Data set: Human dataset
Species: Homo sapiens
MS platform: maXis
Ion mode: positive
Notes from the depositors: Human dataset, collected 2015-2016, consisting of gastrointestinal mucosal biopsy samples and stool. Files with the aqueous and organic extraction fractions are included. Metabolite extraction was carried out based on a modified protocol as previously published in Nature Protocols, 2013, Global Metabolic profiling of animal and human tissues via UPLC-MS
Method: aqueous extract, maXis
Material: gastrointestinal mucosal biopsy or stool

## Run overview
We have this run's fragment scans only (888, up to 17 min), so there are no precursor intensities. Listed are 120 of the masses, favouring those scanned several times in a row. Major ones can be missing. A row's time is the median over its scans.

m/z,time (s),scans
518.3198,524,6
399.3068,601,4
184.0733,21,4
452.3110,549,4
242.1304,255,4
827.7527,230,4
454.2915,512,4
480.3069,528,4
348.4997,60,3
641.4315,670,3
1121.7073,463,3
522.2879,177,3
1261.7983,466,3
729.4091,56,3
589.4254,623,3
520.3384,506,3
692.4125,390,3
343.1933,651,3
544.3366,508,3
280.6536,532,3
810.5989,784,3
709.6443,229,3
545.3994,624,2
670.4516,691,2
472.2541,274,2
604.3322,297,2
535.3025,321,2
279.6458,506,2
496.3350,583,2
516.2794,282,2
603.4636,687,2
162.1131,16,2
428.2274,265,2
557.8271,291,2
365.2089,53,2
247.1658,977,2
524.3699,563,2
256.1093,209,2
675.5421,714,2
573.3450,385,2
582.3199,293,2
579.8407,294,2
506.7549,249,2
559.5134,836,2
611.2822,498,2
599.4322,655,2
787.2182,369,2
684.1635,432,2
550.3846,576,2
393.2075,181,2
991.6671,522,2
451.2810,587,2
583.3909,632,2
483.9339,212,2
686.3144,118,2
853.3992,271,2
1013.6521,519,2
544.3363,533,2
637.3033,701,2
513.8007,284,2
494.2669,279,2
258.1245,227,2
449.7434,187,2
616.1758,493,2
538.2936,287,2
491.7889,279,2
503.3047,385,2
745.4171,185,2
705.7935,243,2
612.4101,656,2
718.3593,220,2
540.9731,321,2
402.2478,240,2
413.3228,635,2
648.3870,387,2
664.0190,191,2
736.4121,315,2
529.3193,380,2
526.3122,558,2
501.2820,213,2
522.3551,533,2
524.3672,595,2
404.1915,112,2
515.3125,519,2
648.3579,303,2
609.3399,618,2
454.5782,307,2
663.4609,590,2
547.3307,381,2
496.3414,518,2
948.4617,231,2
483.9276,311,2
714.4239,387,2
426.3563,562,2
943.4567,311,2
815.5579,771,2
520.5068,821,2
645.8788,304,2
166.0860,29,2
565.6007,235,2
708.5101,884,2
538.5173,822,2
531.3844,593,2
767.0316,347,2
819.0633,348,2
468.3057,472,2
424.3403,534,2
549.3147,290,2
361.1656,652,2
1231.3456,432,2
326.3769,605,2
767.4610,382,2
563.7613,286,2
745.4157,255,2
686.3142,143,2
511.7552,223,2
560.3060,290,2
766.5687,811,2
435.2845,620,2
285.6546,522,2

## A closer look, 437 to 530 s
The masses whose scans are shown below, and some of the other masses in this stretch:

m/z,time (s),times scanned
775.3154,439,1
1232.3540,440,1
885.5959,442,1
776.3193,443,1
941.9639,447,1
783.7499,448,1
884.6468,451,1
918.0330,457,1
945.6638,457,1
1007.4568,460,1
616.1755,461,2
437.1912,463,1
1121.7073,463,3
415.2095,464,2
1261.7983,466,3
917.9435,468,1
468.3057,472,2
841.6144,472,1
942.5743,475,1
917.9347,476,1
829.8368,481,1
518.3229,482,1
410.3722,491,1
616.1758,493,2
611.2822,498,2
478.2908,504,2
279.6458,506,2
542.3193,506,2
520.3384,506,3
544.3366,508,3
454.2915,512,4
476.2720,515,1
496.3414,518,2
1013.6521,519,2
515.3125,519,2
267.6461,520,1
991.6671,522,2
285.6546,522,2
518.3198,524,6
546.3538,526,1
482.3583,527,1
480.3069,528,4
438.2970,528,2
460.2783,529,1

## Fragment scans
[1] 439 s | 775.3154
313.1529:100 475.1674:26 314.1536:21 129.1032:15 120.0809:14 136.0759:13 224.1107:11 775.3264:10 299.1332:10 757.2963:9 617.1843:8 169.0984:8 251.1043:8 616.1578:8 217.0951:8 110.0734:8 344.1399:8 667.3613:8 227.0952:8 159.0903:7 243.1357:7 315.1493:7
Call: By mass alone: 129.1032 C6H13N2O+, 120.0809 C8H10N+.

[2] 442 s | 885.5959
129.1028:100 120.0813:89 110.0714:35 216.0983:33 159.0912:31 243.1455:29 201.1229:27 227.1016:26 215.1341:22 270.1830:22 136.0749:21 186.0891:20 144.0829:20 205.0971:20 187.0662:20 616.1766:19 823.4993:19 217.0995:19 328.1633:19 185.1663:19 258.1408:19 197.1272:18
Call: By mass alone: 129.1028 C6H13N2O+, 120.0813 C8H10N+.

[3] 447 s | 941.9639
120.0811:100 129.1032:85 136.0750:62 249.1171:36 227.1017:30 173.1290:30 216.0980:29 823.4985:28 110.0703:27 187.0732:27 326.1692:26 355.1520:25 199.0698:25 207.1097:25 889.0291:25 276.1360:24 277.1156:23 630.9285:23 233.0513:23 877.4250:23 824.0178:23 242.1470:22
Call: By mass alone: 129.1032 C6H13N2O+, 120.0811 C8H10N+.

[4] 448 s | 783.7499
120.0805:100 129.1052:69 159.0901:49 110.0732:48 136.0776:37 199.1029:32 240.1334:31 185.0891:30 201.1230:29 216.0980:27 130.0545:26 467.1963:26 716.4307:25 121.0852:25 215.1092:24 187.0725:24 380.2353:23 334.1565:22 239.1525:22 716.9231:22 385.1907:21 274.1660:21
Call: By mass alone: 120.0805 C8H10N+.

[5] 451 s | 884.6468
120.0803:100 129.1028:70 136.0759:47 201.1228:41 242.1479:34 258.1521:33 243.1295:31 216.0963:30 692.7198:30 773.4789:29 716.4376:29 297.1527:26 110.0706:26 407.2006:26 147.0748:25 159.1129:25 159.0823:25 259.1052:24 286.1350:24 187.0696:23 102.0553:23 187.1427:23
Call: By mass alone: 147.0748 C5H11N2O3+, 129.1028 C6H13N2O+, 120.0803 C8H10N+, 102.0553 C4H8NO2+.

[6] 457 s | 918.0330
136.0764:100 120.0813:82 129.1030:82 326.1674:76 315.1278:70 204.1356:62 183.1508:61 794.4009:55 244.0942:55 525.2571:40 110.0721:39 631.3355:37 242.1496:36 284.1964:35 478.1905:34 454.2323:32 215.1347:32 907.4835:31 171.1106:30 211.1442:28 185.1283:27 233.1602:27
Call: By mass alone: 136.0764 C8H10NO+, 129.1030 C6H13N2O+, 120.0813 C8H10N+.

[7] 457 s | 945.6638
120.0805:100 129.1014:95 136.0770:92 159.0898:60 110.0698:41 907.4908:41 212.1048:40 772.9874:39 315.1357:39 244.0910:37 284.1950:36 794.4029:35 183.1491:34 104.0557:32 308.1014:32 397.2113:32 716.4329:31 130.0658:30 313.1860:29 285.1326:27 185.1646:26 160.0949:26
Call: By mass alone: 130.0658 C9H8N+, 120.0805 C8H10N+.

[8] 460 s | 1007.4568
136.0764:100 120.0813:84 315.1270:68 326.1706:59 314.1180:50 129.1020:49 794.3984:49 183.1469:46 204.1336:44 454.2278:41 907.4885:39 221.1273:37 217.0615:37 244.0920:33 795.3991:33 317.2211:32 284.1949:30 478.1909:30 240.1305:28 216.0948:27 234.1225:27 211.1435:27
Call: By mass alone: 136.0764 C8H10NO+, 120.0813 C8H10N+.

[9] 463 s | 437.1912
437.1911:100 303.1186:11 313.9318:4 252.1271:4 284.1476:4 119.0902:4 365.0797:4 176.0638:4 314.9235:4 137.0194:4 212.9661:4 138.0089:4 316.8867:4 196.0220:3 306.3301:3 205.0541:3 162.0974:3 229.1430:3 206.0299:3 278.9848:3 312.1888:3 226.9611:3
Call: Tentative composition C24H30NaO6+. This scan alone may not settle the call.

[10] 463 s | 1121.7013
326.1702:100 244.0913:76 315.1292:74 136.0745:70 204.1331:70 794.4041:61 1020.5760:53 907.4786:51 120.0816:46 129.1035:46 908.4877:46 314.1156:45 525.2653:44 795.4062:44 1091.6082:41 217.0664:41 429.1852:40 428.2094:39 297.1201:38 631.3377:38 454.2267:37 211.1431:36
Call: By mass alone: 120.0816 C8H10N+.

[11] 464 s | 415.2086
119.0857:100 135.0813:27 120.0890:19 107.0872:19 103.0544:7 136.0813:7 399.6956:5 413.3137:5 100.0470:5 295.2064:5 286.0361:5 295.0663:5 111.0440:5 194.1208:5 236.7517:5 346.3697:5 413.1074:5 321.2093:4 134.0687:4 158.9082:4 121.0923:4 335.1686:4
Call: [M+Na]+ of C22H32O6; probably CC(=O)OCC(=CC(=O)O)CCC1C(C=O)=CC(O)C2C(C)(C)CCCC12C or a near isomer. Class: Prenol lipids.
Assigned peaks: 295.2064 C21H27O+; 135.0813 C9H11O+; 119.0857 C9H11+; 111.0440 C6H7O2+; 103.0544 C8H7+
Structure candidates for C22H32O6 [M+Na]+, most likely first: CC(=O)OCC(=CC(=O)O)CCC1C(C=O)=CC(O)C2C(C)(C)CCCC12C (0.47); none of these (0.53)

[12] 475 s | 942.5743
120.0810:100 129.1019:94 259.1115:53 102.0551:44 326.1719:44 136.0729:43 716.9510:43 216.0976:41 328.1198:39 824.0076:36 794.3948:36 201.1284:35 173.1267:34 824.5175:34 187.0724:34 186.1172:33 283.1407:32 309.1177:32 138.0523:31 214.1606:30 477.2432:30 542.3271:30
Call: By mass alone: 120.0810 C8H10N+, 102.0551 C4H8NO2+.

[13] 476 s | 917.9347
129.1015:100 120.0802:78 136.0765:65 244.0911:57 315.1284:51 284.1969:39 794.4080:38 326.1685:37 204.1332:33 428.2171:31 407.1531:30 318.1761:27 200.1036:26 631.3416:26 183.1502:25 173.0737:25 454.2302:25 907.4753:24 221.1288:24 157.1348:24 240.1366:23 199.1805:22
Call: By mass alone: 136.0765 C8H10NO+, 120.0802 C8H10N+.

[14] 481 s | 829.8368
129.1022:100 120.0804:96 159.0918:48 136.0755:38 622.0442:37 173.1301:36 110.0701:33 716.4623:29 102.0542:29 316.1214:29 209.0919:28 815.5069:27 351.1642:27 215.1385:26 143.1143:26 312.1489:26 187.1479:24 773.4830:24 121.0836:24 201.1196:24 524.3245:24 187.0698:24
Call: By mass alone: 120.0804 C8H10N+, 102.0542 C4H8NO2+.

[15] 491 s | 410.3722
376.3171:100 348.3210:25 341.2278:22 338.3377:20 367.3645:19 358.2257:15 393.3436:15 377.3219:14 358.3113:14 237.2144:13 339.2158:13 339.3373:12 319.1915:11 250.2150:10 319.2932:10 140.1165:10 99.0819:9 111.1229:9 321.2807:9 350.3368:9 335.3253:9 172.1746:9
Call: Mass differences fit NH3 to 393.3436, HNCO to 367.3645. Ranked ion formulas (unconfirmed): C24H48N3O2+, score 0.49.

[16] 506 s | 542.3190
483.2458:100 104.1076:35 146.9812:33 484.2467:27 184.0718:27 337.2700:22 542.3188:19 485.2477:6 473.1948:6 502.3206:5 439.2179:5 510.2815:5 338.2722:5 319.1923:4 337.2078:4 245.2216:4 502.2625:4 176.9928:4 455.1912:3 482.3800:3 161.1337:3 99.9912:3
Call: C26H50NNaO7P+; most likely C26H50NO7P as [M+Na]+. No structure assigned. Class: Glycerophospholipids.
Assigned peaks: 542.3188 C26H50NNaO7P+ precursor; 483.2458 C23H41NaO7P+ (C3H9N lost); 439.2179 C21H37NaO6P+ (C5H13NO lost); 146.9812 C2H5NaO4P+; 104.1076 C5H14NO+

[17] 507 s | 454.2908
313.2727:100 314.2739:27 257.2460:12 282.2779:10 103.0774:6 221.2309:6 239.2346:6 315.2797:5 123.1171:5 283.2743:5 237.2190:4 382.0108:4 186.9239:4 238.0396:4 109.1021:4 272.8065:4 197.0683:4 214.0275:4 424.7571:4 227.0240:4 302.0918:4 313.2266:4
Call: Lipid: LPE 16:0 (C21H44NO7P, [M+H]+).
Assigned peaks: 313.2727 C19H37O3+ (C2H8NO4P lost); 282.2779 C18H36NO+ (C3H9O6P lost); 257.2460 C16H33O2+ (C5H12NO5P lost); 239.2346 C16H31O+; 237.2190 C16H29O+; 123.1171 C9H15+

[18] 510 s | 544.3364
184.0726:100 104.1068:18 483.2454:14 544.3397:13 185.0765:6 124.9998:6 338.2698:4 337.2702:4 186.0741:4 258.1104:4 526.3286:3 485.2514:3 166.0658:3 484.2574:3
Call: Probably LPC 20:4, C28H50NO7P, as [M+H]+.
Assigned peaks: 544.3397 C28H51NO7P+ precursor; 338.2698 C20H36NO3+; 337.2702 C21H37O3+; 184.0726 C5H15NO4P+; 124.9998 C2H6O4P+; 104.1068 C5H14NO+

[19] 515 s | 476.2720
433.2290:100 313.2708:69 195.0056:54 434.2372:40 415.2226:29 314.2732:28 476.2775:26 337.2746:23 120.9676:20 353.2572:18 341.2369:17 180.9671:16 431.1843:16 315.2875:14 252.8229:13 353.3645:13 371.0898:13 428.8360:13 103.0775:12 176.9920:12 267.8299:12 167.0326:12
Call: Appears at about the same time as scan 17, and together they fit one molecule, C21H44NO7P, as [M+H]+ there and [M+Na]+ here. A weak lead: LPE 16:0, C21H44NO7P, [M+Na]+.
Assigned peaks: 476.2775 C21H44NNaO7P+ precursor; 433.2290 C19H39NaO7P+ (C2H5N lost); 415.2226 C19H37NaO6P+ (C2H7NO lost); 315.2875 C19H39O3+ (C2H5NNaO4P lost); 313.2708 C19H37O3+ (C2H7NNaO4P lost); 176.9920 C3H7NaO5P+; 167.0326 C8H7O4+; 120.9676 C2H2O4P+

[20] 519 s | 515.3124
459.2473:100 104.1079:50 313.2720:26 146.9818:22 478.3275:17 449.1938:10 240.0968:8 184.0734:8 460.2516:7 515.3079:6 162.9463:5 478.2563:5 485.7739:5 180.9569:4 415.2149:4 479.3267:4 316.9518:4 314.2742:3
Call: Mass differences fit C4H8 to 459.2473. By mass alone: 104.1079 C5H14NO+.

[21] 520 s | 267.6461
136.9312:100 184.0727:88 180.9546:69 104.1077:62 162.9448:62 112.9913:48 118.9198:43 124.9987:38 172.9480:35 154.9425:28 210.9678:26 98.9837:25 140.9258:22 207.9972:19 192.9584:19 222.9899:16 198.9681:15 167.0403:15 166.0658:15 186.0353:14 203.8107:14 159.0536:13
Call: Likely inorganic or metal-containing ion. This scan alone may not settle the call.

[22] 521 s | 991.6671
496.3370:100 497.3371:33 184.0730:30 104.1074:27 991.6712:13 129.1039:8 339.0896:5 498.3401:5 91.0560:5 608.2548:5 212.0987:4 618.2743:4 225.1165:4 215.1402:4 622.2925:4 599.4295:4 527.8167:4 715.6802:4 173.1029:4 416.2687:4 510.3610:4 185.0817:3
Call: Ion formula C48H101N2O14P2+; adduct and structure open. This scan alone may not settle the call.
Assigned peaks: 991.6712 C48H101N2O14P2+ precursor; 608.2548 C23H48NO13P2+; 184.0730 C5H15NO4P+; 104.1074 C5H14NO+

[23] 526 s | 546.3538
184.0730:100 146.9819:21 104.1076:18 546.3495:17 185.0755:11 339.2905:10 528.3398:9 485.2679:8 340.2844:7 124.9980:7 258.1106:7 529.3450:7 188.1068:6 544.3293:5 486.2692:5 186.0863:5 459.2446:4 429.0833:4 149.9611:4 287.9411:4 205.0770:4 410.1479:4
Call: C28H53NO7P+; most likely C28H52NO7P as [M+H]+. No structure assigned. Class: Glycerophospholipids.
Assigned peaks: 546.3495 C28H53NO7P+ precursor; 528.3398 C28H51NO6P+ (H2O lost); 340.2844 C20H38NO3+; 339.2905 C21H39O3+; 188.1068 C12H14NO+; 184.0730 C5H15NO4P+; 104.1076 C5H14NO+

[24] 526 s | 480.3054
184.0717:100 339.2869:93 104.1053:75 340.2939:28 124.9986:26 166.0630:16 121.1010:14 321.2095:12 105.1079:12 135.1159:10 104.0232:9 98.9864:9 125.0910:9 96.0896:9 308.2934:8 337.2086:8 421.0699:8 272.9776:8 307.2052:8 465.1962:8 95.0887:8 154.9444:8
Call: Ion formula C23H47NO7P+; adduct and structure open. Class: Glycerophospholipids.
Assigned peaks: 339.2869 C21H39O3+ (C2H8NO4P lost); 308.2934 C20H38NO+ (C3H9O6P lost); 184.0717 C5H15NO4P+; 166.0630 C5H13NO3P+; 135.1159 C10H15+; 124.9986 C2H6O4P+; 121.1010 C9H13+; 104.1053 C5H14NO+

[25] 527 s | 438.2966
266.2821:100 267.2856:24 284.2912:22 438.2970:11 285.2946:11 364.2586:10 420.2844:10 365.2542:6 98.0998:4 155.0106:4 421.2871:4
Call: C21H45NO6P+; most likely C21H44NO6P as [M+H]+. No structure assigned. This scan alone may not settle the call.
Assigned peaks: 438.2970 C21H45NO6P+ precursor; 420.2844 C21H43NO5P+ (H2O lost); 364.2586 C18H39NO4P+ (C3H6O2 lost); 266.2821 C18H36N+ (C3H9O6P lost)

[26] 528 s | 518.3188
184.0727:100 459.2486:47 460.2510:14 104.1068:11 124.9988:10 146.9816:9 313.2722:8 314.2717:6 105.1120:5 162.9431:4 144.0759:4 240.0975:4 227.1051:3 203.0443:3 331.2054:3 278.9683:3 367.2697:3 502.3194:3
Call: Ion formula C24H50NNaO7P+; adduct and structure open. Class: Glycerophospholipids.
Assigned peaks: 459.2486 C21H41NaO7P+ (C3H9N lost); 313.2722 C19H37O3+; 146.9816 C2H5NaO4P+; 104.1068 C5H14NO+

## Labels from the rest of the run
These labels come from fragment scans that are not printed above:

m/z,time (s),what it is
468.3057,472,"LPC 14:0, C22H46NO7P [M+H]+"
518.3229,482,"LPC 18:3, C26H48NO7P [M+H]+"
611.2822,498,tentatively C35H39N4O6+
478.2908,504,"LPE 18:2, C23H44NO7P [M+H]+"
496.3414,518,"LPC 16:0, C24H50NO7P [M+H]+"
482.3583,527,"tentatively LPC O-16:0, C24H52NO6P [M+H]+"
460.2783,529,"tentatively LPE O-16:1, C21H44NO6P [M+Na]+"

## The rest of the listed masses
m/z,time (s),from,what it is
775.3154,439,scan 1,no label
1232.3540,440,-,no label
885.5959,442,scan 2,no label
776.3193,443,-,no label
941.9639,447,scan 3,no label
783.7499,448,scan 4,no label
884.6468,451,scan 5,no label
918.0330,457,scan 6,no label
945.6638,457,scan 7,no label
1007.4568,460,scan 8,no label
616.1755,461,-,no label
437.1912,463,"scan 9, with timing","tentatively C24H30NaO6+, though it may just be [M+2Na-H]+ of the molecule that gives 415.2095 (C22H32O6)"
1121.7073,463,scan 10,no label
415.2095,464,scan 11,"likely CC(=O)OCC(=CC(=O)O)CCC1C(C=O)=CC(O)C2C(C)(C)CCCC12C or an isomer, C22H32O6 [M+Na]+"
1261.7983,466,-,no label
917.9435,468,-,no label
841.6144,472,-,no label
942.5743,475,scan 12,no label
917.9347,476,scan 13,no label
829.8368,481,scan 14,no label
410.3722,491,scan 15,no label
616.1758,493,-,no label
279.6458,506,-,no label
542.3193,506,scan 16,probably C26H50NO7P [M+Na]+
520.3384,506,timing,probably [M+H]+ of the molecule that gives 542.3193 (C26H50NO7P)
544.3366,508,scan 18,"likely LPC 20:4, C28H50NO7P [M+H]+"
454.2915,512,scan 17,"LPE 16:0, C21H44NO7P [M+H]+"
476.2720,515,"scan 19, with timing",probably [M+Na]+ of the molecule that gives 454.2915 (LPE 16:0)
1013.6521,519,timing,probably [2M+Na]+ of the molecule that gives 496.3414 (LPC 16:0)
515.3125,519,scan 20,no label
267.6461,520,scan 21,probably an inorganic or metal-containing ion
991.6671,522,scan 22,probably C48H101N2O14P2+
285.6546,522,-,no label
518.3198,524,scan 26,C24H50NNaO7P+
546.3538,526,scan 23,probably C28H52NO7P [M+H]+
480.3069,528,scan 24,C23H47NO7P+
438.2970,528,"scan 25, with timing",probably [M+H]+ of the molecule that gives 460.2783 (tentatively LPE O-16:1)

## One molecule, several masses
- At 506 s, 2 masses probably come from one molecule, C26H50NO7P: 542.3193 [M+Na]+ and 520.3384 [M+H]+.
- At 512 s, 2 masses probably come from one molecule, LPE 16:0 (C21H44NO7P): 454.2915 [M+H]+ and 476.2720 [M+Na]+.
- At 518 s, 2 masses probably come from one molecule, LPC 16:0 (C24H50NO7P): 496.3414 [M+H]+ and 1013.6521 [2M+Na]+.
- At 529 s, 2 masses probably come from one molecule, tentatively LPE O-16:1 (C21H44NO6P): 460.2783 [M+Na]+ and 438.2970 [M+H]+.